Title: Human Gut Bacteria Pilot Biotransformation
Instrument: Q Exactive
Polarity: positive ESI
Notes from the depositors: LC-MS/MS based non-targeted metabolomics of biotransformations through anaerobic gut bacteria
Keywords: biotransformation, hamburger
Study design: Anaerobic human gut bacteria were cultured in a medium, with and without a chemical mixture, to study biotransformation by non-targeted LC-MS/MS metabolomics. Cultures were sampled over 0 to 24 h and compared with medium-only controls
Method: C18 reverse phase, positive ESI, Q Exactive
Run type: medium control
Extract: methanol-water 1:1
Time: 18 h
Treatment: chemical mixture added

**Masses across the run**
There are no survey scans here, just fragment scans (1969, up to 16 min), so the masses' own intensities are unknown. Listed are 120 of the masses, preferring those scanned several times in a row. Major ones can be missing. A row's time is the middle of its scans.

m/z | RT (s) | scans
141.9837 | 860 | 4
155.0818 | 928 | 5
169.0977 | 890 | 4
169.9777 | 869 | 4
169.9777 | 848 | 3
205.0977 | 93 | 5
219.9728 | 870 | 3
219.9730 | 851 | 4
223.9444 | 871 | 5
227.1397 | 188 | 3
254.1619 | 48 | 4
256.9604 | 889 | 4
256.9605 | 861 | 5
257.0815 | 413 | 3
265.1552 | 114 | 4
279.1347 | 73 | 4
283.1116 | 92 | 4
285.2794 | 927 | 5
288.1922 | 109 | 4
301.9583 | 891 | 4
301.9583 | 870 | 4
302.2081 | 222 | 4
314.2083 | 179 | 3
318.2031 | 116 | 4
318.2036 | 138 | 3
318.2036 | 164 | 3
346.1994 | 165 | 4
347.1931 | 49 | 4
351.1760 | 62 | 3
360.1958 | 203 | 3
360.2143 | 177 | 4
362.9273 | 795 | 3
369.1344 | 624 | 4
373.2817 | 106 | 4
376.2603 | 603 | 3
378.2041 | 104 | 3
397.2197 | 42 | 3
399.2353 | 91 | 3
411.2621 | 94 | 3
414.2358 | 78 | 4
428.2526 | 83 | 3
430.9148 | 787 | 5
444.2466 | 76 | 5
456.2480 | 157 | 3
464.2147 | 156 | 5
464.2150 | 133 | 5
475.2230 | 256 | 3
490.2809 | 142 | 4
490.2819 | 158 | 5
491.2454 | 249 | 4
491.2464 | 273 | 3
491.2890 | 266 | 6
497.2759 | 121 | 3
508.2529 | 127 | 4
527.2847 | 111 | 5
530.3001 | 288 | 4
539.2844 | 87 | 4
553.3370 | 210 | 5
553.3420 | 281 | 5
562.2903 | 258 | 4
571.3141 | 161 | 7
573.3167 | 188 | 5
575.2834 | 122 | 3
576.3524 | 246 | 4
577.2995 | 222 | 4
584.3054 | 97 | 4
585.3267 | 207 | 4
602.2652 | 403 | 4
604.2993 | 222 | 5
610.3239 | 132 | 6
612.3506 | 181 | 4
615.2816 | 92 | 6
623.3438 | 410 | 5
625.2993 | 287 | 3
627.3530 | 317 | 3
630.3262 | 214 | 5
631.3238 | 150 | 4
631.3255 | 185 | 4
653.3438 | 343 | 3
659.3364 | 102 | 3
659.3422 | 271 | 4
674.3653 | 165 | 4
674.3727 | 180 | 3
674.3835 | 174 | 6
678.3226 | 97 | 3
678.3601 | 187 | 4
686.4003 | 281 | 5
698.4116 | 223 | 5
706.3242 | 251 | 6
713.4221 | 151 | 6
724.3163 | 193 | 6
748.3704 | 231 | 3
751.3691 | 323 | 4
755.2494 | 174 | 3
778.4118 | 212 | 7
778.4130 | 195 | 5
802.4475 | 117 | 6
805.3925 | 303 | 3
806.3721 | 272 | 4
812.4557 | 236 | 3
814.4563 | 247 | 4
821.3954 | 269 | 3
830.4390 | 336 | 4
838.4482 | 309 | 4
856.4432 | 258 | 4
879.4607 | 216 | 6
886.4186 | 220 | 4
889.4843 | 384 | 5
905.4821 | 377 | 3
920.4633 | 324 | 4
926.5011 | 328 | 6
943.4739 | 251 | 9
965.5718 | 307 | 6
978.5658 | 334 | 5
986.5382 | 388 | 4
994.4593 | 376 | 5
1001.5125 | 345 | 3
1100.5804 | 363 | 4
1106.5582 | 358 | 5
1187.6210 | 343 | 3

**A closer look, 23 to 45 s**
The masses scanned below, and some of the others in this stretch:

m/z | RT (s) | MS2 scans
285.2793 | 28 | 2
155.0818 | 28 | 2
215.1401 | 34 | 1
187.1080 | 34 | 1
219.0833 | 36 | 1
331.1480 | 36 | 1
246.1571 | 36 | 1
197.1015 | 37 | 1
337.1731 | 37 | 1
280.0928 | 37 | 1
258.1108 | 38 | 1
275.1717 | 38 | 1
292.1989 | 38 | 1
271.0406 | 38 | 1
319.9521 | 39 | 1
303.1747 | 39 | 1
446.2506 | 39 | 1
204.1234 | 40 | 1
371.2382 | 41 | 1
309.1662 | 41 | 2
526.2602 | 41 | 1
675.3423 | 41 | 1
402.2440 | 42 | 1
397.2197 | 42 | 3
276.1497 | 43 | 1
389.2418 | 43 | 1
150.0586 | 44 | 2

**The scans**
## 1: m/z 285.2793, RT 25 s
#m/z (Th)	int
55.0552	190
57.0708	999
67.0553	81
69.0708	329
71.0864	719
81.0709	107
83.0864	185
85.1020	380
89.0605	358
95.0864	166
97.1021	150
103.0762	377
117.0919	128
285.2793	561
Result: Likely stearic acid, CCCCCCCCCCCCCCCCCC(=O)O or a close isomer (C18H36O2, [M+H]+). (p = 0.82). Class: Fatty Acyls.
Candidates for C18H36O2 [M+H]+, with the chance of each:
  stearic acid, CCCCCCCCCCCCCCCCCC(=O)O, p=0.26
  ethyl hexadecanoate, CCCCCCCCCCCCCCCC(=O)OCC, p=0.06
  something else, p=0.68
Peak formulas, by exact mass:
  55.0552 C4H7+
  57.0708 C4H9+
  67.0553 C5H7+
  69.0708 C5H9+
  71.0864 C5H11+
  81.0709 C6H9+
  83.0864 C6H11+
  85.1020 C6H13+
  95.0864 C7H11+
  97.1021 C7H13+
  103.0762 C5H11O2+
  117.0919 C6H13O2+
  285.2793 C18H37O2+ (precursor)

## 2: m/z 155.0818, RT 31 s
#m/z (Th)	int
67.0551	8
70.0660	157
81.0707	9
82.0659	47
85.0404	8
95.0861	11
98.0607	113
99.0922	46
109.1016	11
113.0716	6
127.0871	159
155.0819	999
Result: Likely Cyclo-prolylglycine, O=C1NCC(=O)N2CCCC12 or a close isomer (C7H10N2O2, [M+H]+). (p = 0.75). Class: Carboxylic acids and derivatives.
Candidates for C7H10N2O2 [M+H]+, with the chance of each:
  Cyclo-prolylglycine, O=C1NCC(=O)N2CCCC12, p=0.46
  something else, p=0.54
Peak formulas, by exact mass:
  67.0551 C5H7+
  70.0660 C4H8N+
  81.0707 C6H9+
  82.0659 C5H8N+
  85.0404 C3H5N2O+
  98.0607 C5H8NO+
  99.0922 C5H11N2+
  127.0871 C6H11N2O+
  155.0819 C7H11N2O2+ (precursor)

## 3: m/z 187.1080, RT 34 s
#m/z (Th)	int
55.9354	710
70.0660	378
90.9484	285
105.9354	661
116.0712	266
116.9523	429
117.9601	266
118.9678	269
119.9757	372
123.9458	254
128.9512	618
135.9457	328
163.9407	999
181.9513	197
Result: Composition C8H15N2O3+; not identified further. A better scan would help confirm this. Some main peaks are unassigned, so the spectrum may be mixed.

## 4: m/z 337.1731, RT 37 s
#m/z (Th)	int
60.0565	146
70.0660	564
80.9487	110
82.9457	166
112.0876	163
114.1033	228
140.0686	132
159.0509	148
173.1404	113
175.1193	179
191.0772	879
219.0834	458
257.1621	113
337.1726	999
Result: Ion formula probably C12H25N4O7+. (p = 0.55).
Peak formulas, by exact mass:
  70.0660 C4H8N+
  112.0876 C5H10N3+
  114.1033 C5H12N3+
  159.0509 C4H7N4O3+
  173.1404 C7H17N4O+
  175.1193 C6H15N4O2+
  191.0772 C5H11N4O4+
  257.1621 C11H21N4O3+
  337.1726 C12H25N4O7+ (precursor)

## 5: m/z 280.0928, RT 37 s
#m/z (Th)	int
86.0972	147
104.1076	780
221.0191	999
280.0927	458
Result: Glycero-3-phosphocholine, C[N+](C)(C)CCOP(=O)([O-])OCC(O)CO; C8H20NO6P, [M+Na]+. No standard was run. (p = 0.98). Class: Glycerophospholipids.
Candidates for C8H20NO6P [M+Na]+, with the chance of each:
  Glycero-3-phosphocholine, C[N+](C)(C)CCOP(=O)([O-])OCC(O)CO, p=0.98
  something else, p=0.02
Peak formulas, by exact mass:
  86.0972 C5H12N+
  104.1076 C5H14NO+ choline
  221.0191 C5H11NaO6P+ (piece *CCOP(=O)([O-])OCC(O)CO)
  280.0927 C8H20NNaO6P+ (precursor)

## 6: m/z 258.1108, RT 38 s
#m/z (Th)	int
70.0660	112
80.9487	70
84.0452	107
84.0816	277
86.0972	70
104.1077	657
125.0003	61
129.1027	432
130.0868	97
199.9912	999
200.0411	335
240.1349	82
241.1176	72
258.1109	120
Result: Comes out with scan 5, and the two masses fit one molecule, C8H20NO6P, as [M+Na]+ there and [M+H]+ here. So this ion is probably C8H21NO6P+.

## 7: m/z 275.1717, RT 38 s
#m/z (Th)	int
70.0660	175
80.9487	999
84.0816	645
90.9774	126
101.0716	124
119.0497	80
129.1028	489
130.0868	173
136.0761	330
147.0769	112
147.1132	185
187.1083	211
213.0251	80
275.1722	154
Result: By mass alone: 147.1132 C6H15N2O2+, 147.0769 C5H11N2O3+, 136.0761 C8H10NO+, 130.0868 C6H12NO2+, 129.1028 C6H13N2O+, 101.0716 C4H9N2O+, 84.0816 C5H10N+, 70.0660 C4H8N+. Formula: undetermined. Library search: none.

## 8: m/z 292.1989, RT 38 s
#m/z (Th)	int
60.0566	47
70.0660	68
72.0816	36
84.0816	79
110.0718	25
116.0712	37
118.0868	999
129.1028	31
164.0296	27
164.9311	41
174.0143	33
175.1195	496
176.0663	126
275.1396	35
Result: By mass alone: 118.0868 C5H12NO2+, 84.0816 C5H10N+, 70.0660 C4H8N+. Formula: undetermined. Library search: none.

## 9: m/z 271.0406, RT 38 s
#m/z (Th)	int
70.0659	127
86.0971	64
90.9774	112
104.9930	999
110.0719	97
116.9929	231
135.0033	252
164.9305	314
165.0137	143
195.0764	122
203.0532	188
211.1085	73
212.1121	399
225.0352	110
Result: Losses from the precursor: CH2O2 to 225.0352, C6H12O6 to 90.9774. By mass alone: 70.0659 C4H8N+. Formula: undetermined. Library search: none.

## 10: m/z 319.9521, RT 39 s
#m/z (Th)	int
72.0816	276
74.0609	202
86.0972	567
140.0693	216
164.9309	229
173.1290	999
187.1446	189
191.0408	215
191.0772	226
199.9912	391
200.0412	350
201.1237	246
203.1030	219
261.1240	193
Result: By mass alone: 86.0972 C5H12N+, 74.0609 C3H8NO+, 72.0816 C4H10N+. Formula: undetermined. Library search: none.

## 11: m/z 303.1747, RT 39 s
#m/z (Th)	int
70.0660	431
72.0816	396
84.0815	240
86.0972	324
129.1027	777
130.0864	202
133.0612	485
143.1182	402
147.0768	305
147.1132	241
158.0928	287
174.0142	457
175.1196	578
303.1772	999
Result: By mass alone: 147.1132 C6H15N2O2+, 147.0768 C5H11N2O3+, 143.1182 C7H15N2O+, 130.0864 C6H12NO2+, 129.1027 C6H13N2O+, 86.0972 C5H12N+, 84.0815 C5H10N+, 72.0816 C4H10N+, 70.0660 C4H8N+. Formula: undetermined. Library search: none.

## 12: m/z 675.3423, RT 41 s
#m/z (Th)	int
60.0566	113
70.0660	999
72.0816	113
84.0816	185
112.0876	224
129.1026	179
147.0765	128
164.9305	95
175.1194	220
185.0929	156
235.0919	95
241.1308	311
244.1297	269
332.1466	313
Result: By mass alone: 147.0765 C5H11N2O3+, 129.1026 C6H13N2O+, 112.0876 C5H10N3+, 84.0816 C5H10N+, 72.0816 C4H10N+, 70.0660 C4H8N+. Candidate ion formulas, none certain: C25H51N6O15+ 0.24. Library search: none.

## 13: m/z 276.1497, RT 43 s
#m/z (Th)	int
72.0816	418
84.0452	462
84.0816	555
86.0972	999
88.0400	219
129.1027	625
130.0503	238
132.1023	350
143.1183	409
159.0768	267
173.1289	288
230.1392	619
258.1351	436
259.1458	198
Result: By mass alone: 173.1289 C8H17N2O2+, 143.1183 C7H15N2O+, 132.1023 C6H14NO2+, 129.1027 C6H13N2O+, 88.0400 C3H6NO2+, 86.0972 C5H12N+, 84.0816 C5H10N+, 84.0452 C4H6NO+, 72.0816 C4H10N+. Formula: undetermined. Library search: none.

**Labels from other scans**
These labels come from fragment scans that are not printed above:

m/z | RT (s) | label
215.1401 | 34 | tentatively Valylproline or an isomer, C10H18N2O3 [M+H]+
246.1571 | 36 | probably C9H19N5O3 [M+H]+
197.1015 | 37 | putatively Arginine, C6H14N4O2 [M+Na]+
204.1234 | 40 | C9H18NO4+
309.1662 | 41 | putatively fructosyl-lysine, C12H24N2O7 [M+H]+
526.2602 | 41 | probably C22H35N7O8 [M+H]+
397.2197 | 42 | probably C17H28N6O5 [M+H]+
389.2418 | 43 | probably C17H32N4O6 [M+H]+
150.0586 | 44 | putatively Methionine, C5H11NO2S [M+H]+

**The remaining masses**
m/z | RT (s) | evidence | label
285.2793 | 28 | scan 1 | likely stearic acid or an isomer, C18H36O2 [M+H]+
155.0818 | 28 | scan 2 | likely Cyclo-prolylglycine or an isomer, C7H10N2O2 [M+H]+
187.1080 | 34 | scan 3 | probably C8H15N2O3+ (the spectrum may be mixed)
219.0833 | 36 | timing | probably [M+2Na-H]+ of the molecule that gives 197.1015 (putatively Arginine)
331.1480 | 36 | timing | probably [M+Na]+ of the molecule that gives 309.1662 (putatively fructosyl-lysine)
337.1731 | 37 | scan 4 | tentatively C12H25N4O7+
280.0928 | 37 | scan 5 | Glycero-3-phosphocholine, C8H20NO6P [M+Na]+
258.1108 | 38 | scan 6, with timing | probably [M+H]+ of the molecule that gives 280.0928 (Glycero-3-phosphocholine)
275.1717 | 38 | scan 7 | unlabelled
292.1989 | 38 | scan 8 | unlabelled
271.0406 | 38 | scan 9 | unlabelled
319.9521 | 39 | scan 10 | unlabelled
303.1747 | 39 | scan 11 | unlabelled
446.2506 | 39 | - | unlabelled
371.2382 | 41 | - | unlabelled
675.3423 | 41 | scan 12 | unlabelled
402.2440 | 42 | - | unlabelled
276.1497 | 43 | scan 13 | unlabelled

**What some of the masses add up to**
- At 37 s, 2 masses probably come from one molecule, putatively Arginine (C6H14N4O2): 197.1015 [M+Na]+ and 219.0833 [M+2Na-H]+.
- At 37 s, 2 masses probably come from one molecule, Glycero-3-phosphocholine (C8H20NO6P): 280.0928 [M+Na]+ and 258.1108 [M+H]+.
- At 41 s, 2 masses probably come from one molecule, putatively fructosyl-lysine (C12H24N2O7): 309.1662 [M+H]+ and 331.1480 [M+Na]+.